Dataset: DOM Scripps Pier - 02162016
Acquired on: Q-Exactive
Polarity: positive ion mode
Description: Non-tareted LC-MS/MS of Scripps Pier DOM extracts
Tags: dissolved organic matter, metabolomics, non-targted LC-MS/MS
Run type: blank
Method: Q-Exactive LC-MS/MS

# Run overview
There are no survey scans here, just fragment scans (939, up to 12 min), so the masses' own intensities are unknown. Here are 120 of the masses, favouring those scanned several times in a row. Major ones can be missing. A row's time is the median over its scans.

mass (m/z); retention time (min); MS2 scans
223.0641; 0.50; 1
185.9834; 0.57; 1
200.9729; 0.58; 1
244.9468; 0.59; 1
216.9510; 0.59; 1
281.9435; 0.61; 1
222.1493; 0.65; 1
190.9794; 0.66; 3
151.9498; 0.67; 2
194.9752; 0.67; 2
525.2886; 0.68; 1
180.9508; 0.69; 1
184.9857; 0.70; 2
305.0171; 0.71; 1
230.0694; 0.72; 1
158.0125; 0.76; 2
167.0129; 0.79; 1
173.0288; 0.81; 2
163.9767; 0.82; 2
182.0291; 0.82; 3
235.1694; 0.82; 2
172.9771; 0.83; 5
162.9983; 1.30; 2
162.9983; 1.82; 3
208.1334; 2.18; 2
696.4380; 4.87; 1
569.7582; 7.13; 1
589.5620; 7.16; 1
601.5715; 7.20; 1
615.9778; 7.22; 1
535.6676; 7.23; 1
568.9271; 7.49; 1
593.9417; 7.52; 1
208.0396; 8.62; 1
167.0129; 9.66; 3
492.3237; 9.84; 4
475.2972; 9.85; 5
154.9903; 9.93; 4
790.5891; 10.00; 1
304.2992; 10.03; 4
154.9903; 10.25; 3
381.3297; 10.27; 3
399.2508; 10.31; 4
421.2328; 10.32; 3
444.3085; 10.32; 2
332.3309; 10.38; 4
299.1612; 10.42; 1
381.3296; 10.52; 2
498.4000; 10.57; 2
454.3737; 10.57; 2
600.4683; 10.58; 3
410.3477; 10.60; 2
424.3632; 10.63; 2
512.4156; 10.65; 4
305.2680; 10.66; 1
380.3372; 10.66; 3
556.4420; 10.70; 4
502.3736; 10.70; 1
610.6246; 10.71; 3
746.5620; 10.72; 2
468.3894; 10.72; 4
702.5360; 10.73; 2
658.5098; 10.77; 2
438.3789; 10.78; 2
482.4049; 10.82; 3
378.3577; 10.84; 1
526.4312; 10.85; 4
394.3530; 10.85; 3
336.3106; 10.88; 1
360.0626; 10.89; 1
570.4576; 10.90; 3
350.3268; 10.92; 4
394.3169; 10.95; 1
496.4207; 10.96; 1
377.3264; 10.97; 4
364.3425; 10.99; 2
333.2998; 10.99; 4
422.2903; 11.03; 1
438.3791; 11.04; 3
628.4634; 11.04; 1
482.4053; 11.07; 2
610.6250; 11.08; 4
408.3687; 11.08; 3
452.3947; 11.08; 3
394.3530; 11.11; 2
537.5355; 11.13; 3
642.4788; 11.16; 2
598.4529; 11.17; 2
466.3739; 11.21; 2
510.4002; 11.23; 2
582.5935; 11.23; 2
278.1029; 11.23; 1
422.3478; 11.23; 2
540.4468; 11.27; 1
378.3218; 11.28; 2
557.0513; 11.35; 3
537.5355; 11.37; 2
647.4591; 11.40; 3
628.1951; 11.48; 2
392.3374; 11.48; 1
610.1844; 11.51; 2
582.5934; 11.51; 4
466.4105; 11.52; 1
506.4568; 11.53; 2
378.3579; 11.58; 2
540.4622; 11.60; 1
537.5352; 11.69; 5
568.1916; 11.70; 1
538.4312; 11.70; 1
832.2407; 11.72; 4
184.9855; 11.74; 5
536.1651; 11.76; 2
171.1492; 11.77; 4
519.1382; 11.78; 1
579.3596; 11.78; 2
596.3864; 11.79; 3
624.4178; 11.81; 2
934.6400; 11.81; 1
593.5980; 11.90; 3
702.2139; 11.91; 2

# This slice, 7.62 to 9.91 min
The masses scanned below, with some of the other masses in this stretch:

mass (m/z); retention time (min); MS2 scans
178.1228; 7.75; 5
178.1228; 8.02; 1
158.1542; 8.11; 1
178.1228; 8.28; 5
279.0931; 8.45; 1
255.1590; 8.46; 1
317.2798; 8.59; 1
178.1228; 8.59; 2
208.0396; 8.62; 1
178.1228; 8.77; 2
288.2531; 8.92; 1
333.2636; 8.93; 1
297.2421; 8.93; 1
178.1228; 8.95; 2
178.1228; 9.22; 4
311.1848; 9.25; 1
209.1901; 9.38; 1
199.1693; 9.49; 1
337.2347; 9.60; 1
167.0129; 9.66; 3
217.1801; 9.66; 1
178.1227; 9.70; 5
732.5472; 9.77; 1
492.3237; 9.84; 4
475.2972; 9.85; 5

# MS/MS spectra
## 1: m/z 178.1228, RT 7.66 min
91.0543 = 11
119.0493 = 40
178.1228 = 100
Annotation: The ion is C11H16NO+.
Peak formulas, by exact mass:
91.0543 C7H7+ loss of C4H9NO
119.0493 C8H7O+ loss of C3H9N
178.1228 C11H16NO+ (precursor)

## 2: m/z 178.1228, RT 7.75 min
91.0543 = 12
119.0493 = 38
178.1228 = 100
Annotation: The ion is C11H16NO+.
Candidates for C11H16NO [M]+, with the chance of each:
28% trimethyl(phenacyl)azanium, C[N+](C)(C)CC(=O)c1ccccc1
18% (2-formylphenyl)methyl-trimethylazanium, C[N+](C)(C)Cc1ccccc1C=O
13% [(E)-2-(4-hydroxyphenyl)ethenyl]-trimethylazanium, C[N+](C)(C)C=Cc1ccc(O)cc1
5% trimethyl-(4-methylbenzoyl)azanium, Cc1ccc(C(=O)[N+](C)(C)C)cc1
36% other
Peak formulas, by exact mass:
91.0543 C7H7+ loss of C4H9NO
119.0493 C8H7O+ loss of C3H9N
178.1228 C11H16NO+ (precursor)

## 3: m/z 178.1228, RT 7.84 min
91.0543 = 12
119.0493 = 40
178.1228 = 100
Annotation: The ion is C11H16NO+.
Candidates for C11H16NO [M]+, with the chance of each:
28% trimethyl(phenacyl)azanium, C[N+](C)(C)CC(=O)c1ccccc1
18% (2-formylphenyl)methyl-trimethylazanium, C[N+](C)(C)Cc1ccccc1C=O
13% [(E)-2-(4-hydroxyphenyl)ethenyl]-trimethylazanium, C[N+](C)(C)C=Cc1ccc(O)cc1
5% trimethyl-(4-methylbenzoyl)azanium, Cc1ccc(C(=O)[N+](C)(C)C)cc1
36% other
Peak formulas, by exact mass:
91.0543 C7H7+ loss of C4H9NO
119.0493 C8H7O+ loss of C3H9N
178.1228 C11H16NO+ (precursor)

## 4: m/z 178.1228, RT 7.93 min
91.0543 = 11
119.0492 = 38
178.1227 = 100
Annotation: The ion is C11H16NO+.
Candidates for C11H16NO [M]+, with the chance of each:
28% trimethyl(phenacyl)azanium, C[N+](C)(C)CC(=O)c1ccccc1
18% (2-formylphenyl)methyl-trimethylazanium, C[N+](C)(C)Cc1ccccc1C=O
13% [(E)-2-(4-hydroxyphenyl)ethenyl]-trimethylazanium, C[N+](C)(C)C=Cc1ccc(O)cc1
5% trimethyl-(4-methylbenzoyl)azanium, Cc1ccc(C(=O)[N+](C)(C)C)cc1
36% other
Peak formulas, by exact mass:
91.0543 C7H7+ loss of C4H9NO
119.0492 C8H7O+ loss of C3H9N
178.1227 C11H16NO+ (precursor)

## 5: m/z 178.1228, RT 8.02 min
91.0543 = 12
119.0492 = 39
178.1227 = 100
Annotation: The ion is C11H16NO+.
Candidates for C11H16NO [M]+, with the chance of each:
28% trimethyl(phenacyl)azanium, C[N+](C)(C)CC(=O)c1ccccc1
18% (2-formylphenyl)methyl-trimethylazanium, C[N+](C)(C)Cc1ccccc1C=O
13% [(E)-2-(4-hydroxyphenyl)ethenyl]-trimethylazanium, C[N+](C)(C)C=Cc1ccc(O)cc1
5% trimethyl-(4-methylbenzoyl)azanium, Cc1ccc(C(=O)[N+](C)(C)C)cc1
36% other
Peak formulas, by exact mass:
91.0543 C7H7+ loss of C4H9NO
119.0492 C8H7O+ loss of C3H9N
178.1227 C11H16NO+ (precursor)

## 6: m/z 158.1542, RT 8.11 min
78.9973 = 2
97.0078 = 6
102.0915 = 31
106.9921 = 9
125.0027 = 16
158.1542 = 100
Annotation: Likely formula C9H19NO ([M+H]+, ion C9H20NO+).

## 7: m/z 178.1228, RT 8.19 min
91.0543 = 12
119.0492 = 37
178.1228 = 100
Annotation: The ion is C11H16NO+.
Candidates for C11H16NO [M]+, with the chance of each:
28% trimethyl(phenacyl)azanium, C[N+](C)(C)CC(=O)c1ccccc1
18% (2-formylphenyl)methyl-trimethylazanium, C[N+](C)(C)Cc1ccccc1C=O
13% [(E)-2-(4-hydroxyphenyl)ethenyl]-trimethylazanium, C[N+](C)(C)C=Cc1ccc(O)cc1
5% trimethyl-(4-methylbenzoyl)azanium, Cc1ccc(C(=O)[N+](C)(C)C)cc1
36% other
Peak formulas, by exact mass:
91.0543 C7H7+ loss of C4H9NO
119.0492 C8H7O+ loss of C3H9N
178.1228 C11H16NO+ (precursor)

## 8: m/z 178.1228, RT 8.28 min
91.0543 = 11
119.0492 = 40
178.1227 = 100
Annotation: The ion is C11H16NO+.
Peak formulas, by exact mass:
91.0543 C7H7+ loss of C4H9NO
119.0492 C8H7O+ loss of C3H9N
178.1227 C11H16NO+ (precursor)

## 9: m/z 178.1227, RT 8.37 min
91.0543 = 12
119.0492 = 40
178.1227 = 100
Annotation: The ion is C11H16NO+.
Candidates for C11H16NO [M]+, with the chance of each:
28% trimethyl(phenacyl)azanium, C[N+](C)(C)CC(=O)c1ccccc1
18% (2-formylphenyl)methyl-trimethylazanium, C[N+](C)(C)Cc1ccccc1C=O
13% [(E)-2-(4-hydroxyphenyl)ethenyl]-trimethylazanium, C[N+](C)(C)C=Cc1ccc(O)cc1
5% trimethyl-(4-methylbenzoyl)azanium, Cc1ccc(C(=O)[N+](C)(C)C)cc1
36% other
Peak formulas, by exact mass:
91.0543 C7H7+ loss of C4H9NO
119.0492 C8H7O+ loss of C3H9N
178.1227 C11H16NO+ (precursor)

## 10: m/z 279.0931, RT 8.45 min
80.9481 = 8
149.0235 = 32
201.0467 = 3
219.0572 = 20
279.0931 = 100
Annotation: The ion is C18H16OP+.

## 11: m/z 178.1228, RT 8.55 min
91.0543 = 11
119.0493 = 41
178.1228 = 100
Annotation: The ion is C11H16NO+.
Peak formulas, by exact mass:
91.0543 C7H7+ loss of C4H9NO
119.0493 C8H7O+ loss of C3H9N
178.1228 C11H16NO+ (precursor)

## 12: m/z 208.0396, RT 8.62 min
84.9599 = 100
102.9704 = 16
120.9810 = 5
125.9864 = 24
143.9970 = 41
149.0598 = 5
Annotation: Reads as calcium adduct ion (CaC7H10N3O2+).

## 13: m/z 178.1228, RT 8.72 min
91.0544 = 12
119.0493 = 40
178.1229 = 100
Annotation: The ion is C11H16NO+.
Peak formulas, by exact mass:
91.0544 C7H7+ loss of C4H9NO
119.0493 C8H7O+ loss of C3H9N
178.1229 C11H16NO+ (precursor)

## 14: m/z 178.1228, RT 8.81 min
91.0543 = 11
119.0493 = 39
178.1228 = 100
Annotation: The ion is C11H16NO+.
Peak formulas, by exact mass:
91.0543 C7H7+ loss of C4H9NO
119.0493 C8H7O+ loss of C3H9N
178.1228 C11H16NO+ (precursor)

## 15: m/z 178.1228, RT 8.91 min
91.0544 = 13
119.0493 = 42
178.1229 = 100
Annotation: The ion is C11H16NO+.
Candidates for C11H16NO [M]+, with the chance of each:
28% trimethyl(phenacyl)azanium, C[N+](C)(C)CC(=O)c1ccccc1
18% (2-formylphenyl)methyl-trimethylazanium, C[N+](C)(C)Cc1ccccc1C=O
13% [(E)-2-(4-hydroxyphenyl)ethenyl]-trimethylazanium, C[N+](C)(C)C=Cc1ccc(O)cc1
5% trimethyl-(4-methylbenzoyl)azanium, Cc1ccc(C(=O)[N+](C)(C)C)cc1
36% other
Peak formulas, by exact mass:
91.0544 C7H7+ loss of C4H9NO
119.0493 C8H7O+ loss of C3H9N
178.1229 C11H16NO+ (precursor)

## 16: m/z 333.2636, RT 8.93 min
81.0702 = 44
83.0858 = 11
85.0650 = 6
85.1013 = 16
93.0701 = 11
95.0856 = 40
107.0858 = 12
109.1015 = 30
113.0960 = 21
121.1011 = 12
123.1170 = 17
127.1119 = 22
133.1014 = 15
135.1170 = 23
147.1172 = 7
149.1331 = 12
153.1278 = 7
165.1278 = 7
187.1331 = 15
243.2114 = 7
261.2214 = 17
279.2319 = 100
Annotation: Likely formula C18H36O5 ([M+H]+, ion C18H37O5+). Likely class: Fatty Acyls.
Candidates for C18H36O5 [M+H]+, with the chance of each:
9% 9,11,12-trihydroxyoctadecanoic acid, CCCCCCC(O)C(O)CC(O)CCCCCCCC(=O)O
6% 10,11,12-trihydroxyoctadecanoic acid, CCCCCCC(O)C(O)C(O)CCCCCCCCC(=O)O
5% 9,10,12-trihydroxyoctadecanoic acid, CCCCCCC(O)CC(O)C(O)CCCCCCCC(=O)O
80% other
Peak formulas, by exact mass:
81.0702 C6H9+
83.0858 C6H11+
85.0650 C5H9O+
85.1013 C6H13+
93.0701 C7H9+
95.0856 C7H11+
107.0858 C8H11+
109.1015 C8H13+
113.0960 C7H13O+
121.1011 C9H13+
123.1170 C9H15+
127.1119 C8H15O+
133.1014 C10H13+
135.1170 C10H15+
147.1172 C11H15+
149.1331 C11H17+
153.1278 C10H17O+
165.1278 C11H17O+
187.1331 C10H19O3+ loss of C8H18O2
243.2114 C18H27+
261.2214 C18H29O+
279.2319 C18H31O2+ loss of 3 H2O

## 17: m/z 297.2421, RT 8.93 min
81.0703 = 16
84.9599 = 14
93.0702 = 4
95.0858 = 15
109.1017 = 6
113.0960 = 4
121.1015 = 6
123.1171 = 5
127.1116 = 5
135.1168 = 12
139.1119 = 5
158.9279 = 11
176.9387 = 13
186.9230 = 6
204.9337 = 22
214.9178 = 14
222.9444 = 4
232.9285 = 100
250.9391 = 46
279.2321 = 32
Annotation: Elutes with scan 16, and the two masses fit one molecule, C18H36O5, as [M+H]+ there and [M+H-2H2O]+ here. That would make the ion C18H33O3+.

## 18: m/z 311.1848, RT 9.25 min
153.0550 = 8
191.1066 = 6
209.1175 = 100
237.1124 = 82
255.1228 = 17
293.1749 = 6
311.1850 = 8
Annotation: Likely formula C17H26O5 ([M+H]+, ion C17H27O5+).
Peak formulas, by exact mass:
153.0550 C8H9O3+ loss of C9H18O2
191.1066 C12H15O2+ loss of C5H12O3
209.1175 C12H17O3+ loss of C5H10O2
237.1124 C13H17O4+ loss of C4H10O
255.1228 C13H19O5+ loss of C4H8
293.1749 C17H25O4+ loss of H2O
311.1850 C17H27O5+ (precursor)

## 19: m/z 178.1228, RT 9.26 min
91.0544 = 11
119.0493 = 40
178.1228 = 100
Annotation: The ion is C11H16NO+.
Peak formulas, by exact mass:
91.0544 C7H7+ loss of C4H9NO
119.0493 C8H7O+ loss of C3H9N
178.1228 C11H16NO+ (precursor)

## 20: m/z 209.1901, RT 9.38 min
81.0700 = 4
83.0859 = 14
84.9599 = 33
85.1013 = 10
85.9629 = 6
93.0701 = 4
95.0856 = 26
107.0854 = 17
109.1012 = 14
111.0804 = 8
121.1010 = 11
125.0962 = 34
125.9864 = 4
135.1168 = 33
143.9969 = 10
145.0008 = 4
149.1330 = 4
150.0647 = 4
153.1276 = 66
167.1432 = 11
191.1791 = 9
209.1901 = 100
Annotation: The ion is C14H25O+.
Peak formulas, by exact mass:
81.0700 C6H9+ loss of C8H16O
83.0859 C6H11+ loss of C8H14O
85.1013 C6H13+ loss of C8H12O
93.0701 C7H9+ loss of C7H16O
95.0856 C7H11+ loss of C7H14O
107.0854 C8H11+ loss of C6H14O
109.1012 C8H13+ loss of C6H12O
111.0804 C7H11O+ loss of C7H14
121.1010 C9H13+ loss of C5H12O
125.0962 C8H13O+ loss of C6H12
135.1168 C10H15+ loss of C4H10O
149.1330 C11H17+ loss of C3H8O
153.1276 C10H17O+ loss of C4H8
167.1432 C11H19O+ loss of C3H6
191.1791 C14H23+ loss of H2O
209.1901 C14H25O+ (precursor)

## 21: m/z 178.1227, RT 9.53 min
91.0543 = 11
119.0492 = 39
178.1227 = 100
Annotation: The ion is C11H16NO+.
Peak formulas, by exact mass:
91.0543 C7H7+ loss of C4H9NO
119.0492 C8H7O+ loss of C3H9N
178.1227 C11H16NO+ (precursor)

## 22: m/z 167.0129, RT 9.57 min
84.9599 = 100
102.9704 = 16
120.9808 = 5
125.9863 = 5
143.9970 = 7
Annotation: Likely inorganic or metal-containing ion.

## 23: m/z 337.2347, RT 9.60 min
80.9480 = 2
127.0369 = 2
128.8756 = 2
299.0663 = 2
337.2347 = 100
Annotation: Best ion formula, uncertain: C18H34NaO4+.

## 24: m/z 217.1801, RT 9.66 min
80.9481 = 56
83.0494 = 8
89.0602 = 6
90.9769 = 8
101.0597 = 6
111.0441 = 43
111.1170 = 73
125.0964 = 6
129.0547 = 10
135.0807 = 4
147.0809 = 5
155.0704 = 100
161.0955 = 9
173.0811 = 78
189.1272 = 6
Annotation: Likely formula C12H24O3 ([M+H]+, ion C12H25O3+). Much of the strong signal is not assigned to this ion.

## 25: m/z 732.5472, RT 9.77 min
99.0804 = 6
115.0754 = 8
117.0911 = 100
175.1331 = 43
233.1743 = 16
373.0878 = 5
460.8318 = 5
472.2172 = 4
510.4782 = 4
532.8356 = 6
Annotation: Likely PPG (12), CC(O)COC(C)COC(C)COC(C)COC(C)COC(C)COC(C)COC(C)COC(C)COC(C)COC(C)COC(C)CO (C36H74O13, [M+NH4]+). Likely class: Organooxygen compounds.
Candidates for C36H74O13 [M+NH4]+, with the chance of each:
87% PPG (12), CC(O)COC(C)COC(C)COC(C)COC(C)COC(C)COC(C)COC(C)COC(C)COC(C)COC(C)COC(C)CO
13% other
Peak formulas, by exact mass:
99.0804 C6H11O+
115.0754 C6H11O2+
117.0911 C6H13O2+
175.1331 C9H19O3+
233.1743 C12H25O4+

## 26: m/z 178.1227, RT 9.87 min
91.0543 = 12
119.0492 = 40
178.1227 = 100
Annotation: The ion is C11H16NO+.
Candidates for C11H16NO [M]+, with the chance of each:
28% trimethyl(phenacyl)azanium, C[N+](C)(C)CC(=O)c1ccccc1
18% (2-formylphenyl)methyl-trimethylazanium, C[N+](C)(C)Cc1ccccc1C=O
13% [(E)-2-(4-hydroxyphenyl)ethenyl]-trimethylazanium, C[N+](C)(C)C=Cc1ccc(O)cc1
5% trimethyl-(4-methylbenzoyl)azanium, Cc1ccc(C(=O)[N+](C)(C)C)cc1
36% other
Peak formulas, by exact mass:
91.0543 C7H7+ loss of C4H9NO
119.0492 C8H7O+ loss of C3H9N
178.1227 C11H16NO+ (precursor)

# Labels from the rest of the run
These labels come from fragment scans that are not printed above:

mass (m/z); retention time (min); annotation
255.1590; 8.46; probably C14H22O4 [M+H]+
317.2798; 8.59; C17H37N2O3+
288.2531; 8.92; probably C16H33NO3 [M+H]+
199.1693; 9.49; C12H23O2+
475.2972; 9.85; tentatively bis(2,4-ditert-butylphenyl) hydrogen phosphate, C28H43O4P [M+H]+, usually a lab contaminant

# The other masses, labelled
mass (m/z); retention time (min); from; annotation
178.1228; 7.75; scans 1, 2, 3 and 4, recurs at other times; C11H16NO+ (perhaps background, or a peak's tail)
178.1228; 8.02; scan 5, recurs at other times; C11H16NO+ (perhaps background, or a peak's tail)
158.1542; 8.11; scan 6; probably C9H19NO [M+H]+
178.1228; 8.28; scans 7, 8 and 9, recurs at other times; C11H16NO+ (perhaps background, or a peak's tail)
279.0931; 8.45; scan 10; probably C18H16OP+
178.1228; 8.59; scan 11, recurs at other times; C11H16NO+ (perhaps background, or a peak's tail)
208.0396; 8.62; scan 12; probably a calcium adduct ion
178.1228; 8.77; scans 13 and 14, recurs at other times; C11H16NO+ (perhaps background, or a peak's tail)
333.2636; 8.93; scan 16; probably C18H36O5 [M+H]+
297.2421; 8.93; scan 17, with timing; probably [M+H-2H2O]+ of the molecule that gives 333.2636 (C18H36O5)
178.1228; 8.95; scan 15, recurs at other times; C11H16NO+ (perhaps background, or a peak's tail)
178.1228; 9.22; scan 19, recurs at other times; C11H16NO+ (perhaps background, or a peak's tail)
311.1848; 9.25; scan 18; probably C17H26O5 [M+H]+
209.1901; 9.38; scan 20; C14H25O+
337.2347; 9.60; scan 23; tentatively C18H34NaO4+
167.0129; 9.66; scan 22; probably an inorganic or metal-containing ion
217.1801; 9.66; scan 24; probably C12H24O3 [M+H]+ (the spectrum may be mixed)
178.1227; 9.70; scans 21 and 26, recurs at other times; C11H16NO+ (perhaps background, or a peak's tail)
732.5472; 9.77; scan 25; likely PPG (12), C36H74O13 [M+NH4]+, usually a lab contaminant
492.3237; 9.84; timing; probably [M+NH4]+ of the molecule that gives 475.2972 (C28H43O4P), usually a lab contaminant

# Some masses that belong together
- At 8.93 min, 2 masses probably come from one molecule, C18H36O5: 333.2636 [M+H]+ and 297.2421 [M+H-2H2O]+.
- At 9.85 min, 2 masses probably come from one molecule, tentatively bis(2,4-ditert-butylphenyl) hydrogen phosphate (C28H43O4P), usually a lab contaminant: 475.2972 [M+H]+ and 492.3237 [M+NH4]+.